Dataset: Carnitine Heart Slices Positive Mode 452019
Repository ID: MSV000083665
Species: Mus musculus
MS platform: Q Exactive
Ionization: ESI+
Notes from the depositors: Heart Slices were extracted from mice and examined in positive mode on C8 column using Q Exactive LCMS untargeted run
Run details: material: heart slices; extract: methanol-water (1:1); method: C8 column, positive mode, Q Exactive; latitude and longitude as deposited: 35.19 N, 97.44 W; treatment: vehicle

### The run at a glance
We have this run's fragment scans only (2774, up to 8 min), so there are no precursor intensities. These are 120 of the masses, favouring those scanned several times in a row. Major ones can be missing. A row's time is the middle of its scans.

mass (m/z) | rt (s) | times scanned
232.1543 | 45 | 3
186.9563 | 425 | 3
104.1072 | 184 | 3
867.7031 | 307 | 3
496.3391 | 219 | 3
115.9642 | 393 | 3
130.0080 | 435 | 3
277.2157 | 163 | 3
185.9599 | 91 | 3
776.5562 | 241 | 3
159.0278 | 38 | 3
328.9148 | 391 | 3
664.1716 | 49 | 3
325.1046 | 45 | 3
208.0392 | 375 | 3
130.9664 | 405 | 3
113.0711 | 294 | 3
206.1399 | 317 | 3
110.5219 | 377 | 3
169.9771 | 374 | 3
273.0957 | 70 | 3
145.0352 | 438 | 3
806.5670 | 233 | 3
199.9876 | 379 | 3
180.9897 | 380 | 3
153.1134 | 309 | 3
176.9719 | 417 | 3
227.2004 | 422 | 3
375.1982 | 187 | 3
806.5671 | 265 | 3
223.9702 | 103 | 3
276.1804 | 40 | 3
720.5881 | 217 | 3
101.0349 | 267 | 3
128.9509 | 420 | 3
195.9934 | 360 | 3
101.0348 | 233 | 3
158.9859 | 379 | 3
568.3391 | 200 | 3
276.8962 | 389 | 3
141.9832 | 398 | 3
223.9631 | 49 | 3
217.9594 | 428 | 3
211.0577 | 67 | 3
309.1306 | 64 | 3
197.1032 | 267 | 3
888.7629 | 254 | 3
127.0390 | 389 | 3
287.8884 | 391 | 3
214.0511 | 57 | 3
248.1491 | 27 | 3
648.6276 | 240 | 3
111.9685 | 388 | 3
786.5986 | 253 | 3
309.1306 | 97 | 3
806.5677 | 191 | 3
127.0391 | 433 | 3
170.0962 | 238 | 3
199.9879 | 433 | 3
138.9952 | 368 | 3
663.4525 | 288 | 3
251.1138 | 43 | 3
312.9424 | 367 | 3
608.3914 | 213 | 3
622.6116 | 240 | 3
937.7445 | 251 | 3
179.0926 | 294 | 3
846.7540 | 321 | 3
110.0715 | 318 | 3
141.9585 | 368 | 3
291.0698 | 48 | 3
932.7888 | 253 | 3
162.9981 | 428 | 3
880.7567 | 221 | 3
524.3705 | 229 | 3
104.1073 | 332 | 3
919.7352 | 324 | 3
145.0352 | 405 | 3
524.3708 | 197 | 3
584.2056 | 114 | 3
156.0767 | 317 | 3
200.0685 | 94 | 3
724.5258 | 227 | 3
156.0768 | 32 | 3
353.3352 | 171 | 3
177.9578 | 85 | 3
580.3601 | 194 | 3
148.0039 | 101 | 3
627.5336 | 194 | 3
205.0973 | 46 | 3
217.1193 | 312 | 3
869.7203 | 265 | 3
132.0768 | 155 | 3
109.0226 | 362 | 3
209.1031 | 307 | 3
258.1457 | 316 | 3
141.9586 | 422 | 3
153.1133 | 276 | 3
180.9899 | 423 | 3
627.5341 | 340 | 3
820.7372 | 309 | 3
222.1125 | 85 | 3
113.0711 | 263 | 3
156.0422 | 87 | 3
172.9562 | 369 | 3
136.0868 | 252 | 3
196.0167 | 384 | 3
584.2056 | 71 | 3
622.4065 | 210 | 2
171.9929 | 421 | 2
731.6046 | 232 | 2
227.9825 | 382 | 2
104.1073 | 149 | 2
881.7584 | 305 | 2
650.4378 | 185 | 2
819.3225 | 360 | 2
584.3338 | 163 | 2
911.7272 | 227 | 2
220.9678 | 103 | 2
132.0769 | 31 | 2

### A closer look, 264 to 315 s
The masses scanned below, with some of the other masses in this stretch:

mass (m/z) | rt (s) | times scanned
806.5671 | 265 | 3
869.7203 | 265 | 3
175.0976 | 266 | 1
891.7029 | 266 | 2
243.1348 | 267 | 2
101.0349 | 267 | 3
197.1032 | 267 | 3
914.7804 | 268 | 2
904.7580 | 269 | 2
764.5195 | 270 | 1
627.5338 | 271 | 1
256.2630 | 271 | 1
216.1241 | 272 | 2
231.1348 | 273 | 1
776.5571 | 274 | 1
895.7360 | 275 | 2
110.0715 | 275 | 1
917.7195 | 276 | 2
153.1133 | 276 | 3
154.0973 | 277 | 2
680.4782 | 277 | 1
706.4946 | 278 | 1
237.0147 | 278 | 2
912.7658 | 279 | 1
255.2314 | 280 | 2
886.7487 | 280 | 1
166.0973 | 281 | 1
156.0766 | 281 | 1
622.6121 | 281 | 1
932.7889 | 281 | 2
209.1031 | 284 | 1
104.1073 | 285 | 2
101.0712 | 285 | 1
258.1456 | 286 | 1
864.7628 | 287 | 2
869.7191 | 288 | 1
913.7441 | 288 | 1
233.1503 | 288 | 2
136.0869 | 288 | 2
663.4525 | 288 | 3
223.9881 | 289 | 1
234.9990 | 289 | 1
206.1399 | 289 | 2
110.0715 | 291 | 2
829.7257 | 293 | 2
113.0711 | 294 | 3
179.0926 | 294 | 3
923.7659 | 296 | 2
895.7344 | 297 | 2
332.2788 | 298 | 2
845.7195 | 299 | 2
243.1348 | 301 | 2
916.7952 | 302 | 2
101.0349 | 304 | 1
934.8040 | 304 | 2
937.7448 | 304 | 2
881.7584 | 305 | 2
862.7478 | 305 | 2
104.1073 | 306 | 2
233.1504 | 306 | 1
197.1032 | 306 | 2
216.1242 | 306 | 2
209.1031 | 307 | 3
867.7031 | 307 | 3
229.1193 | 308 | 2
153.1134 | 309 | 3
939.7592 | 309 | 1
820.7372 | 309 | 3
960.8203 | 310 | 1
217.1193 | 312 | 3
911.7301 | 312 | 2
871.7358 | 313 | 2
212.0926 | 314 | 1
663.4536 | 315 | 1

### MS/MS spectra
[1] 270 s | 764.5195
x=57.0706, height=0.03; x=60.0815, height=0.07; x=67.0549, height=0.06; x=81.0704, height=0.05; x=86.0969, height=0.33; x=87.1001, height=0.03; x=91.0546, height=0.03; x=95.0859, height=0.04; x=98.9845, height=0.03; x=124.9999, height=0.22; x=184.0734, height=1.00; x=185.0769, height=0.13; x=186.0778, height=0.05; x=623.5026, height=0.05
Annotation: Best ion formula, uncertain: C43H75NO8P+. Confidence 0.76. Likely class: Glycerophospholipids.
Assigned peaks: 184.0734: C5H15NO4P+; 124.9999: C2H6O4P+; 95.0859: C7H11+; 86.0969: C5H12N+; 81.0704: C6H9+; 67.0549: C5H7+; 60.0815: C3H10N+

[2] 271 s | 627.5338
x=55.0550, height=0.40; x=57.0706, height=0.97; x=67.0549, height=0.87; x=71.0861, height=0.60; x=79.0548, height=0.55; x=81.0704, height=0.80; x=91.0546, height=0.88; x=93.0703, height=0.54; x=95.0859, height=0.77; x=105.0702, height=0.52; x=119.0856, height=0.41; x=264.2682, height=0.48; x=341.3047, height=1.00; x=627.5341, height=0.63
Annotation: Best ion formula, uncertain: C41H71O4+. Confidence 0.51.
Assigned peaks: 627.5341: C41H71O4+ (precursor); 341.3047: C21H41O3+; 119.0856: C9H11+; 105.0702: C8H9+; 95.0859: C7H11+; 93.0703: C7H9+; 91.0546: C7H7+; 81.0704: C6H9+; 79.0548: C6H7+; 71.0861: C5H11+; 67.0549: C5H7+; 57.0706: C4H9+; 55.0550: C4H7+

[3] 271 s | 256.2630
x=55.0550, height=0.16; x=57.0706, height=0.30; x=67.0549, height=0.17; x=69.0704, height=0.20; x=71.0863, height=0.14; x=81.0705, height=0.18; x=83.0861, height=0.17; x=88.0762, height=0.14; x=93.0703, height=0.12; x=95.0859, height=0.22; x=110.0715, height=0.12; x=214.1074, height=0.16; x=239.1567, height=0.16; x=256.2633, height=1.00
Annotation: Best ion formula, uncertain: C16H34NO+. Confidence 0.84.
Assigned peaks: 256.2633: C16H34NO+ (precursor); 95.0859: C7H11+; 93.0703: C7H9+; 88.0762: C4H10NO+; 83.0861: C6H11+; 81.0705: C6H9+; 71.0863: C5H11+; 69.0704: C5H9+; 67.0549: C5H7+; 57.0706: C4H9+; 55.0550: C4H7+

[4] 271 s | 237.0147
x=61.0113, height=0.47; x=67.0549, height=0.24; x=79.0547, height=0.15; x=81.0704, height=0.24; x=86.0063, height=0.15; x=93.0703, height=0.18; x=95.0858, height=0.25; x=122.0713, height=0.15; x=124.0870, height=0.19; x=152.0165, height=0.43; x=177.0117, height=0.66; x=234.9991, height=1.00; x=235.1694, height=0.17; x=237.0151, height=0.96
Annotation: Best ion formula, uncertain: C10H9N2OS2+.

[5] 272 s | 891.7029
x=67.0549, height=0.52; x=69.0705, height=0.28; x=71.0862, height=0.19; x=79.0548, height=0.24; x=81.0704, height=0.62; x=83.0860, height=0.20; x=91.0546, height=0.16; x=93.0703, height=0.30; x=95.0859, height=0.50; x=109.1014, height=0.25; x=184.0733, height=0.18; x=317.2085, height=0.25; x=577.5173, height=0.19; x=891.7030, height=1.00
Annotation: Best ion formula, uncertain: C55H96NaO7+.
Assigned peaks: 891.7030: C55H96NaO7+ (precursor); 577.5173: C35H70NaO4+; 317.2085: C18H30NaO3+; 109.1014: C8H13+; 95.0859: C7H11+; 93.0703: C7H9+; 91.0546: C7H7+; 83.0860: C6H11+; 81.0704: C6H9+; 79.0548: C6H7+; 71.0862: C5H11+; 69.0705: C5H9+; 67.0549: C5H7+

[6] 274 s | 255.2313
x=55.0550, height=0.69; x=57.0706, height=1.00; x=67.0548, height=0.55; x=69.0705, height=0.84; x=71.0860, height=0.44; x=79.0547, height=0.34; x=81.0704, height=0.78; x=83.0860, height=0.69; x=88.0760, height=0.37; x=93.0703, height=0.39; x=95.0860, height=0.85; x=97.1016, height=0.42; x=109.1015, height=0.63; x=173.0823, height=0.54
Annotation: C16H31O2+; most likely C16H30O2 as [M+H]+. No structure assigned. Confidence 0.71.
Assigned peaks: 109.1015: C8H13+; 97.1016: C7H13+; 95.0860: C7H11+; 93.0703: C7H9+; 83.0860: C6H11+; 81.0704: C6H9+; 79.0547: C6H7+; 71.0860: C5H11+; 69.0705: C5H9+; 67.0548: C5H7+; 57.0706: C4H9+; 55.0550: C4H7+

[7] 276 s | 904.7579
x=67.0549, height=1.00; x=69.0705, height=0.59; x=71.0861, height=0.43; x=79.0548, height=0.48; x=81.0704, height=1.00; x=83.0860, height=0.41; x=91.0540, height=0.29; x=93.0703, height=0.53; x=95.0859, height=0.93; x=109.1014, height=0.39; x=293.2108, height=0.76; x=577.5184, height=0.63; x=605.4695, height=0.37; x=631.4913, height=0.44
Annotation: Ion formula C55H102NO8+; adduct and structure open. A better scan would help confirm this. Confidence 0.94.
Assigned peaks: 605.4695: C36H63NO6+•; 577.5184: C37H69O4+; 293.2108: C18H29O3+; 109.1014: C8H13+; 95.0859: C7H11+; 93.0703: C7H9+; 91.0540: C7H7+; 83.0860: C6H11+; 81.0704: C6H9+; 79.0548: C6H7+; 71.0861: C5H11+; 69.0705: C5H9+; 67.0549: C5H7+

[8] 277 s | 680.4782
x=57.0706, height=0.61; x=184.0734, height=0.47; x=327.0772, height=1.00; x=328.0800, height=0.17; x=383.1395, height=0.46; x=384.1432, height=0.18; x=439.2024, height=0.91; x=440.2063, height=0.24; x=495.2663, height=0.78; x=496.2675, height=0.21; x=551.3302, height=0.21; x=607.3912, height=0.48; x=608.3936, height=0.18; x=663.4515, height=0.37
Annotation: Best ion formula, uncertain: C42H67NO4P+. Confidence 0.85.
Assigned peaks: 607.3912: C38H56O4P+ loss of C4H11N; 551.3302: C34H48O4P+; 495.2663: C30H40O4P+; 439.2024: C26H32O4P+; 184.0734: C5H15NO4P+; 57.0706: C4H9+

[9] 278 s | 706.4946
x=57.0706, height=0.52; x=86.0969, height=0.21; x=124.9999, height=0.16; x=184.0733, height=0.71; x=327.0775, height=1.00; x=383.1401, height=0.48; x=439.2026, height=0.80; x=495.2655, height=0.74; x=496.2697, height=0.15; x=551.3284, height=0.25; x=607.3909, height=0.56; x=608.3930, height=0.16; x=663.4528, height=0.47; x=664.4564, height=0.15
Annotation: Fragments with one fitting formula: 86.0969 C5H12N+, 57.0706 C4H9+.

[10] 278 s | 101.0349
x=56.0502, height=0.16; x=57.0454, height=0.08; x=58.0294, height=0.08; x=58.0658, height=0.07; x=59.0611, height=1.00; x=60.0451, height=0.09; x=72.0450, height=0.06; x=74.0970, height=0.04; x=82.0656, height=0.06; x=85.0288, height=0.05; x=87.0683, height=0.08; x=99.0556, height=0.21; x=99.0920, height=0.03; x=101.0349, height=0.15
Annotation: C3H5N2O2+; most likely C3H4N2O2 as [M+H]+. No structure assigned. Much of the strong signal is not assigned to this ion.

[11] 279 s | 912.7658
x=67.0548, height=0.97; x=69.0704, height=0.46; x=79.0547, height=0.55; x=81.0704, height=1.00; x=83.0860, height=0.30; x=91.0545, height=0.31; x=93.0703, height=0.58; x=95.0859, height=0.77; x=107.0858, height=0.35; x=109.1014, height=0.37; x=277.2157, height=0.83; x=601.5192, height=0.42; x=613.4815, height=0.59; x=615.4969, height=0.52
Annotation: Best ion formula, uncertain: C57H102NO7+.
Assigned peaks: 613.4815: C39H65O5+; 601.5192: C39H69O4+; 277.2157: C18H29O2+; 109.1014: C8H13+; 107.0858: C8H11+; 95.0859: C7H11+; 93.0703: C7H9+; 91.0545: C7H7+; 83.0860: C6H11+; 81.0704: C6H9+; 79.0547: C6H7+; 69.0704: C5H9+; 67.0548: C5H7+

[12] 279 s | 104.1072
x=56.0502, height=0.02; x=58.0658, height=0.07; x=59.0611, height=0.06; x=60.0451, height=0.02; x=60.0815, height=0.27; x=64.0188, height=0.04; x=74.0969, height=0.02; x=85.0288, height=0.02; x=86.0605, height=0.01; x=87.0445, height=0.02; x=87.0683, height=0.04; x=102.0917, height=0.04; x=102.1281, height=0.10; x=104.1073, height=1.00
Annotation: Best ion formula, uncertain: C5H14NO+. Confidence 0.76.
Assigned peaks: 104.1073: C5H14NO+ (precursor); 74.0969: C4H12N+ loss of CH2O; 60.0815: C3H10N+ loss of C2H4O; 60.0451: C2H6NO+ loss of C3H8; 58.0658: C3H8N+ loss of C2H6O; 56.0502: C3H6N+

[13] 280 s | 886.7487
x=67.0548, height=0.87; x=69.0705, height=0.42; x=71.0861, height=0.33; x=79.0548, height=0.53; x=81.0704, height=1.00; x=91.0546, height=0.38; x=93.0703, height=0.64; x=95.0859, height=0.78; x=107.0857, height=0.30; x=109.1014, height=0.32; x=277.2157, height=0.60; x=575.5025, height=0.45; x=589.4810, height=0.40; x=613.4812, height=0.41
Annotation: C55H100NO7+; most likely C55H96O7 as [M+NH4]+. No structure assigned. Confidence 0.78. Likely class: Glycerolipids.
Assigned peaks: 575.5025: C37H67O4+; 277.2157: C18H29O2+; 109.1014: C8H13+; 107.0857: C8H11+; 95.0859: C7H11+; 93.0703: C7H9+; 91.0546: C7H7+; 81.0704: C6H9+; 79.0548: C6H7+; 71.0861: C5H11+; 69.0705: C5H9+; 67.0548: C5H7+

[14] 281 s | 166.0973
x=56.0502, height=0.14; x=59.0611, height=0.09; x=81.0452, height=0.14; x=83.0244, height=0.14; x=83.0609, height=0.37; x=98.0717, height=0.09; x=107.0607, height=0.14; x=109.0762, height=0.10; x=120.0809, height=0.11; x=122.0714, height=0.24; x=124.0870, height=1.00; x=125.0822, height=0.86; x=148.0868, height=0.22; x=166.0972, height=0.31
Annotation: C8H12N3O+; most likely C8H11N3O as [M+H]+. No structure assigned. Confidence 0.84.
Assigned peaks: 166.0972: C8H12N3O+ (precursor); 148.0868: C8H10N3+ loss of H2O; 124.0870: C6H10N3+ loss of C2H2O; 122.0714: C6H8N3+ loss of C2H4O; 109.0762: C6H9N2+ loss of C2H3NO; 107.0607: C6H7N2+ loss of C2H5NO; 98.0717: C4H8N3+ loss of C4H4O; 83.0609: C4H7N2+ loss of C4H5NO; 83.0244: C3H3N2O+ loss of C5H9N; 81.0452: C4H5N2+ loss of C4H7NO; 59.0611: C2H7N2+; 56.0502: C3H6N+
Candidates for C8H11N3O [M+H]+, with the chance of each: N-(2,5-dimethylpyrimidin-4-yl)acetamide, CC(=O)Nc1nc(C)ncc1C (in silico) 0.09; CC(=O)Nc1cnc(C)nc1C (in silico) 0.04; CC(=O)Nc1nc(C)cnc1C (in silico) 0.04; other 0.83

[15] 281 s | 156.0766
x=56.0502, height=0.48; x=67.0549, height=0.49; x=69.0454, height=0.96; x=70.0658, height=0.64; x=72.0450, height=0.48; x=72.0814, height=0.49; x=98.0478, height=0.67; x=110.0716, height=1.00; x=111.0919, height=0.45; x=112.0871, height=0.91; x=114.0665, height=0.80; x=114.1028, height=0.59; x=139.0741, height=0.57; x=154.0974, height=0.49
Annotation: C6H10N3O2+; most likely C6H9N3O2 as [M+H]+. No structure assigned. Confidence 0.84.
Assigned peaks: 139.0741: C6H9N3O+•; 114.0665: C4H8N3O+ loss of C2H2O; 112.0871: C5H10N3+ loss of CO2; 110.0716: C5H8N3+ loss of CH2O2; 72.0814: C4H10N+ loss of C2N2O2; 72.0450: C3H6NO+ loss of C3H4N2O; 70.0658: C4H8N+ loss of C2H2N2O2; 69.0454: C3H5N2+ loss of C3H5NO2; 67.0549: C5H7+ loss of CH3N3O2; 56.0502: C3H6N+
Candidates for C6H9N3O2 [M+H]+, with the chance of each: histidine, NC(Cc1c[nH]cn1)C(=O)O 0.48; other 0.52

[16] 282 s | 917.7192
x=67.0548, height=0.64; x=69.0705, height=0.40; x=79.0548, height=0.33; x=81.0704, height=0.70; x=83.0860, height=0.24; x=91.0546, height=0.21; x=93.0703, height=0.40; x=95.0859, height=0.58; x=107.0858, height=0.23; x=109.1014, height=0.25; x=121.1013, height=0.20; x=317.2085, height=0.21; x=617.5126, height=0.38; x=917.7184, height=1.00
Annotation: Best ion formula, uncertain: C57H98NaO7+.
Assigned peaks: 917.7184: C57H98NaO7+ (precursor); 317.2085: C18H30NaO3+; 121.1013: C9H13+; 109.1014: C8H13+; 107.0858: C8H11+; 95.0859: C7H11+; 93.0703: C7H9+; 91.0546: C7H7+; 83.0860: C6H11+; 81.0704: C6H9+; 79.0548: C6H7+; 69.0705: C5H9+; 67.0548: C5H7+

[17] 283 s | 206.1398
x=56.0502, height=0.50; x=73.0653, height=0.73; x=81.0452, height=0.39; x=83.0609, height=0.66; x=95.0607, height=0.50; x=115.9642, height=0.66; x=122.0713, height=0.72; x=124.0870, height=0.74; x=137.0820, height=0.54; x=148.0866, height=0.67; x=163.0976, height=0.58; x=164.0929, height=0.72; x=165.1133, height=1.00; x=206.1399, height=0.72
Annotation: Best ion formula, uncertain: C10H16N5+. Confidence 0.76.
Assigned peaks: 206.1399: C10H16N5+ (precursor); 165.1133: C8H13N4+ loss of C2H3N; 164.0929: C7H10N5+ loss of C3H6; 163.0976: C8H11N4+ loss of C2H5N; 148.0866: C8H10N3+ loss of C2H6N2; 137.0820: C6H9N4+ loss of C4H7N; 124.0870: C6H10N3+ loss of C4H6N2; 122.0713: C6H8N3+ loss of C4H8N2; 95.0607: C5H7N2+; 83.0609: C4H7N2+; 81.0452: C4H5N2+; 56.0502: C3H6N+

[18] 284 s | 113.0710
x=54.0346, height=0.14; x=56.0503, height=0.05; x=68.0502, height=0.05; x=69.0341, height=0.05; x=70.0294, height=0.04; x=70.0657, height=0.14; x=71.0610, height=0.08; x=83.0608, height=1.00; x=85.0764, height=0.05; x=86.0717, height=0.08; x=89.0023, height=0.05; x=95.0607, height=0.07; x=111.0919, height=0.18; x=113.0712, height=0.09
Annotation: C5H9N2O+; most likely C5H8N2O as [M+H]+. No structure assigned. Confidence 0.74.
Assigned peaks: 113.0712: C5H9N2O+ (precursor); 95.0607: C5H7N2+ loss of H2O; 85.0764: C4H9N2+ loss of CO; 83.0608: C4H7N2+ loss of CH2O; 71.0610: C3H7N2+ loss of C2H2O; 70.0657: C4H8N+ loss of HNCO; 70.0294: C3H4NO+ loss of C2H5N; 69.0341: C4H5O+ loss of CH4N2; 68.0502: C4H6N+ loss of CH3NO; 56.0503: C3H6N+ loss of C2H3NO; 54.0346: C3H4N+ loss of C2H5NO
Candidates for C5H8N2O [M+H]+, with the chance of each: 2H-pyrimidin-1-ylmethanol, OCN1C=CC=NC1 0.05; 3-(2-oxoethylamino)propanenitrile, N#CCCNCC=O 0.05; other 0.90

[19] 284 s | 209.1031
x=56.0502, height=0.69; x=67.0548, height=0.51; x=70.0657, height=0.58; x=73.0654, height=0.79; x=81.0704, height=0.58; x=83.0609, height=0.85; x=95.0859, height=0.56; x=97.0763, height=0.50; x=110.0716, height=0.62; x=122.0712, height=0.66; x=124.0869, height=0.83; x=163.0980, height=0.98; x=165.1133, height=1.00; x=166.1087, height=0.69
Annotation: Best ion formula, uncertain: C9H13N4O2+. A better scan would help confirm this. Confidence 0.85.
Assigned peaks: 165.1133: C8H13N4+ loss of CO2; 163.0980: C8H11N4+ loss of CH2O2; 124.0869: C6H10N3+ loss of C3H3NO2; 122.0712: C6H8N3+ loss of C3H5NO2; 110.0716: C5H8N3+ loss of C4H5NO2; 97.0763: C5H9N2+; 95.0859: C7H11+; 83.0609: C4H7N2+; 81.0704: C6H9+; 73.0654: C4H9O+; 70.0657: C4H8N+; 67.0548: C5H7+; 56.0502: C3H6N+

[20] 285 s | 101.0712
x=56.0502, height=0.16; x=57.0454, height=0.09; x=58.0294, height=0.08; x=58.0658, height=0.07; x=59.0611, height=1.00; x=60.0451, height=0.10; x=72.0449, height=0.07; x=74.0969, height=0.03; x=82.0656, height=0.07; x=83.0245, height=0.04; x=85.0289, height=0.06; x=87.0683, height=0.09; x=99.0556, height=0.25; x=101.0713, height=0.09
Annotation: C4H9N2O+; most likely C4H8N2O as [M+H]+. No structure assigned. Confidence 0.82.
Assigned peaks: 101.0713: C4H9N2O+ (precursor); 72.0449: C3H6NO+ loss of CH3N; 60.0451: C2H6NO+ loss of C2H3N; 59.0611: C2H7N2+ loss of C2H2O; 58.0658: C3H8N+ loss of HNCO; 58.0294: C2H4NO+ loss of C2H5N; 57.0454: C2H5N2+ loss of C2H4O; 56.0502: C3H6N+ loss of CH3NO

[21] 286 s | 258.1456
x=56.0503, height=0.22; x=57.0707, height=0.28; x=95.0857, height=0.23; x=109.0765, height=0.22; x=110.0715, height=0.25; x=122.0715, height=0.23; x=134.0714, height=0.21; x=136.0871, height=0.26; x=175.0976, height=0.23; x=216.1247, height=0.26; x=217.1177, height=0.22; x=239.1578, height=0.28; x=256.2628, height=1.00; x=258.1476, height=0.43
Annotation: Best ion formula, uncertain: C12H16N7+. Another ion of the same compound would help confirm this. Confidence 0.68.
Assigned peaks: 258.1476: C12H16N7+ (precursor); 216.1247: C11H14N5+ loss of CH2N2; 175.0976: C9H11N4+ loss of C3H5N3; 136.0871: C7H10N3+; 134.0714: C7H8N3+; 122.0715: C6H8N3+; 110.0715: C5H8N3+; 109.0765: C6H9N2+; 95.0857: C7H11+; 57.0707: C4H9+; 56.0503: C3H6N+

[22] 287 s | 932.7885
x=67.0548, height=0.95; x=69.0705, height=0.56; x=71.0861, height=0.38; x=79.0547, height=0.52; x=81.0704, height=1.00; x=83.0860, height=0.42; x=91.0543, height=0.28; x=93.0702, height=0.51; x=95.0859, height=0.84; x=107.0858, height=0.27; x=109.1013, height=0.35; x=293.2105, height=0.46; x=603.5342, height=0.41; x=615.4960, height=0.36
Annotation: Best ion formula, uncertain: C57H106NO8+.
Assigned peaks: 603.5342: C39H71O4+; 293.2105: C18H29O3+; 109.1013: C8H13+; 107.0858: C8H11+; 95.0859: C7H11+; 93.0702: C7H9+; 91.0543: C7H7+; 83.0860: C6H11+; 81.0704: C6H9+; 79.0547: C6H7+; 71.0861: C5H11+; 69.0705: C5H9+; 67.0548: C5H7+

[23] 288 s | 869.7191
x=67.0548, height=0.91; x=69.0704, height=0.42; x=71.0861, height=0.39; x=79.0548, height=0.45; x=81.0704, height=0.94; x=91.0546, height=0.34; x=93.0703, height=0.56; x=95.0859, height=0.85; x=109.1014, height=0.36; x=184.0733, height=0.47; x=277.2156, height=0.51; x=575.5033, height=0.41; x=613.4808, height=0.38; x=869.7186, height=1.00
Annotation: Fragments with one fitting formula: 109.1014 C8H13+, 95.0859 C7H11+, 93.0703 C7H9+, 91.0546 C7H7+, 81.0704 C6H9+, 79.0548 C6H7+, 71.0861 C5H11+, 69.0704 C5H9+, 67.0548 C5H7+. Commonly read as 91.0546 (benzyl or tropylium), though other structures fit.

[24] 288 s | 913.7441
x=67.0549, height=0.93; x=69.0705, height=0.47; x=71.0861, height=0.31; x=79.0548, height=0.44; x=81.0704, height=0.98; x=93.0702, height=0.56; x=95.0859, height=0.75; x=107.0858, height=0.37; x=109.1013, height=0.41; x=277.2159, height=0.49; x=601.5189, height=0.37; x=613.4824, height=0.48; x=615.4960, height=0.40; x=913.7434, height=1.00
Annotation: Fragments with one fitting formula: 109.1013 C8H13+, 107.0858 C8H11+, 95.0859 C7H11+, 93.0702 C7H9+, 81.0704 C6H9+, 79.0548 C6H7+, 71.0861 C5H11+, 69.0705 C5H9+, 67.0549 C5H7+.

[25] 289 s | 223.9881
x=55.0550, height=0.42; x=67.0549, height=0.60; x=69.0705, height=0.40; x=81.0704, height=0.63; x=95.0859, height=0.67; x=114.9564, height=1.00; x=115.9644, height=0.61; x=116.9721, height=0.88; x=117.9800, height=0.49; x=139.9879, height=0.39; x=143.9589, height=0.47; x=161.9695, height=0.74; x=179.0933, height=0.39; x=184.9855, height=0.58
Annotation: Reads as inorganic or metal-containing ion. A better scan would help confirm this. Confidence 0.78.

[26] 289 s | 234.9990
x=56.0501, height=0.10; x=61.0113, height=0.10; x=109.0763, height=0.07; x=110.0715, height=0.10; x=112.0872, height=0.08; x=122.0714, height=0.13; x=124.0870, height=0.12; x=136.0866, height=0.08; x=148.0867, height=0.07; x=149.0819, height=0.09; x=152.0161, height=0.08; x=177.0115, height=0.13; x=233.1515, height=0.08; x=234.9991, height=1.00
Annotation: Best ion formula, uncertain: C10H7N2OS2+. This spectrum alone may not be enough to confirm it.

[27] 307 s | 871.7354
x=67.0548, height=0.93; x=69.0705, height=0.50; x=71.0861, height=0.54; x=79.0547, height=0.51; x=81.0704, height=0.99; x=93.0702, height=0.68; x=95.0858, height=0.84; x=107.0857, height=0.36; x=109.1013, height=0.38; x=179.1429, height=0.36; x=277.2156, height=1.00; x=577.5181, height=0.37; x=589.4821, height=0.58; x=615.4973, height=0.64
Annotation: Best ion formula, uncertain: C53H100NaO7+. Another ion of the same compound would help confirm this. Confidence 0.69.
Assigned peaks: 615.4973: C37H68NaO5+; 179.1429: C12H19O+; 109.1013: C8H13+; 107.0857: C8H11+; 95.0858: C7H11+; 93.0702: C7H9+; 81.0704: C6H9+; 79.0547: C6H7+; 71.0861: C5H11+; 69.0705: C5H9+; 67.0548: C5H7+

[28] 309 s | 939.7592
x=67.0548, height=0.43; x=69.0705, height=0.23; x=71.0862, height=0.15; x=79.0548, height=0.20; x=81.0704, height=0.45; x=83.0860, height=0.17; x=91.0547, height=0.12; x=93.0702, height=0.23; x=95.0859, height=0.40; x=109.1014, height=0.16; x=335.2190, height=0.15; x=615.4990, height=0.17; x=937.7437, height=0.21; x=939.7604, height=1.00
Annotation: Best ion formula, uncertain: C57H104NaO8+. Another ion of the same compound would help confirm this. Confidence 0.52.
Assigned peaks: 939.7604: C57H104NaO8+ (precursor); 335.2190: C18H32NaO4+; 109.1014: C8H13+; 95.0859: C7H11+; 93.0702: C7H9+; 91.0547: C7H7+; 83.0860: C6H11+; 81.0704: C6H9+; 79.0548: C6H7+; 71.0862: C5H11+; 69.0705: C5H9+; 67.0548: C5H7+

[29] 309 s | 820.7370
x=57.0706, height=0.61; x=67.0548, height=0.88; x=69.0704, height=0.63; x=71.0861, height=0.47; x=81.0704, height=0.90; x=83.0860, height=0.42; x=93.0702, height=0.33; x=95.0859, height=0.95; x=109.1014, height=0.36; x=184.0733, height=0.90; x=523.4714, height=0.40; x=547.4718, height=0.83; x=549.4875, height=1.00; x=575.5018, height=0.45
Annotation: The ion is best explained as C51H98NO6+.
Assigned peaks: 549.4875: C35H65O4+; 547.4718: C35H63O4+; 523.4714: C33H63O4+; 109.1014: C8H13+; 95.0859: C7H11+; 93.0702: C7H9+; 83.0860: C6H11+; 81.0704: C6H9+; 71.0861: C5H11+; 69.0704: C5H9+; 67.0548: C5H7+; 57.0706: C4H9+

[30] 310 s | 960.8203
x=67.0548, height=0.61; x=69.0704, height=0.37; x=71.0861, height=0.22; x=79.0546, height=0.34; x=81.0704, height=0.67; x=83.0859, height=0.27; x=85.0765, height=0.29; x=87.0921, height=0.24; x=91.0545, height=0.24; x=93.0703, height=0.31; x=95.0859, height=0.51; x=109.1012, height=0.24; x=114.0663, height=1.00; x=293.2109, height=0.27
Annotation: Fragments with one fitting formula: 114.0663 C4H8N3O+, 109.1012 C8H13+, 95.0859 C7H11+, 93.0703 C7H9+, 91.0545 C7H7+, 87.0921 C4H11N2+, 85.0765 C4H9N2+, 83.0859 C6H11+, 81.0704 C6H9+, 79.0546 C6H7+, 71.0861 C5H11+, 69.0704 C5H9+, 67.0548 C5H7+. Commonly read as 91.0545 (benzyl or tropylium), though other structures fit.

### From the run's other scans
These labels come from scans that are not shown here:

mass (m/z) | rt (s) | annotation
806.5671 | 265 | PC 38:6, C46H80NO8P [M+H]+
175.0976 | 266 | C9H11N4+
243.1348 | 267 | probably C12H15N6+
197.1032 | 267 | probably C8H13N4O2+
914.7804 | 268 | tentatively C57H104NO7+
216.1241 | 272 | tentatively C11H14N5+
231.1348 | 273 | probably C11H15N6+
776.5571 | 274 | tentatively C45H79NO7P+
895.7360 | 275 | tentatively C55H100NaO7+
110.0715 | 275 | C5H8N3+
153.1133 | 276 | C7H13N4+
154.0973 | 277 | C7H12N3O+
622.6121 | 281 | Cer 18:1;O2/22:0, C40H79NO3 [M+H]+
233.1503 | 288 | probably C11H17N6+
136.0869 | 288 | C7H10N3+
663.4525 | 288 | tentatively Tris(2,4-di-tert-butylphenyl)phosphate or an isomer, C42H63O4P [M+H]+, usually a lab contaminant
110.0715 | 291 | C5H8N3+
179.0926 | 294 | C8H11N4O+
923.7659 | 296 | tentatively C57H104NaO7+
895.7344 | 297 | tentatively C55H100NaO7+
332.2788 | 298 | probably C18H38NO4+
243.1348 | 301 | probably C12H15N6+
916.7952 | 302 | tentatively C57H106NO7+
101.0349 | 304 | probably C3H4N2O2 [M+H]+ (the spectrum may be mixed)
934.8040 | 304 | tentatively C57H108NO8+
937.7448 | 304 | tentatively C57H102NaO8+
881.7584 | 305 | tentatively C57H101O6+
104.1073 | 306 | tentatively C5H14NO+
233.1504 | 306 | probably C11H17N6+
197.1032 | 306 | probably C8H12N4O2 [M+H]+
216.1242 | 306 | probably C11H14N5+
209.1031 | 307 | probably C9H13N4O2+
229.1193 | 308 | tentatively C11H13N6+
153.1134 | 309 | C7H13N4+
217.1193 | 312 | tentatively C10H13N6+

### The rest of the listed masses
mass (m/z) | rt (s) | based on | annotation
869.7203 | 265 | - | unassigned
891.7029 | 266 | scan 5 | tentatively C55H96NaO7+
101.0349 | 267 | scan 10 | probably C3H4N2O2 [M+H]+ (the spectrum may be mixed)
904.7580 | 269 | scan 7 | probably C55H102NO8+
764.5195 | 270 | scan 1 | tentatively C43H75NO8P+
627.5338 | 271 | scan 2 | tentatively C41H71O4+
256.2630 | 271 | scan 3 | tentatively C16H34NO+
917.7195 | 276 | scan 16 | tentatively C57H98NaO7+
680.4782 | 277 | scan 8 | tentatively C42H67NO4P+
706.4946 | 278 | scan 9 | unassigned
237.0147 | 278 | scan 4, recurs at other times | tentatively C10H9N2OS2+ (perhaps background, or a peak's tail)
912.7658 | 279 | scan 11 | tentatively C57H102NO7+
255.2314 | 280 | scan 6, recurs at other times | probably C16H30O2 [M+H]+ (perhaps background, or a peak's tail)
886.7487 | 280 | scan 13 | probably C55H96O7 [M+NH4]+
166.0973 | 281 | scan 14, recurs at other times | probably C8H11N3O [M+H]+ (perhaps background, or a peak's tail)
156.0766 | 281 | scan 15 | probably C6H9N3O2 [M+H]+
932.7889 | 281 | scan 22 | tentatively C57H106NO8+
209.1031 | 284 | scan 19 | tentatively C9H13N4O2+
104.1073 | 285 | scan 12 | tentatively C5H14NO+
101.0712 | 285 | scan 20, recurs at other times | probably C4H8N2O [M+H]+ (perhaps background, or a peak's tail)
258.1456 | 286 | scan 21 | tentatively C12H16N7+
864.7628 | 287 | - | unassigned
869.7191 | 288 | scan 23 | unassigned
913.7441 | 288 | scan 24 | unassigned
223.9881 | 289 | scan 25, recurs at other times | probably an inorganic or metal-containing ion (perhaps background, or a peak's tail)
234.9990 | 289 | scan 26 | tentatively C10H7N2OS2+
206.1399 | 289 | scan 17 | tentatively C10H16N5+
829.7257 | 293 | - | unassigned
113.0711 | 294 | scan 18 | probably C5H8N2O [M+H]+
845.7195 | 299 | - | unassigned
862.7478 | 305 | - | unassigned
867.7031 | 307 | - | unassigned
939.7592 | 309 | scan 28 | tentatively C57H104NaO8+
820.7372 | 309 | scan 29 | C51H98NO6+
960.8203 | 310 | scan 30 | unassigned
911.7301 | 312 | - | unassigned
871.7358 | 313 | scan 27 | tentatively C53H100NaO7+
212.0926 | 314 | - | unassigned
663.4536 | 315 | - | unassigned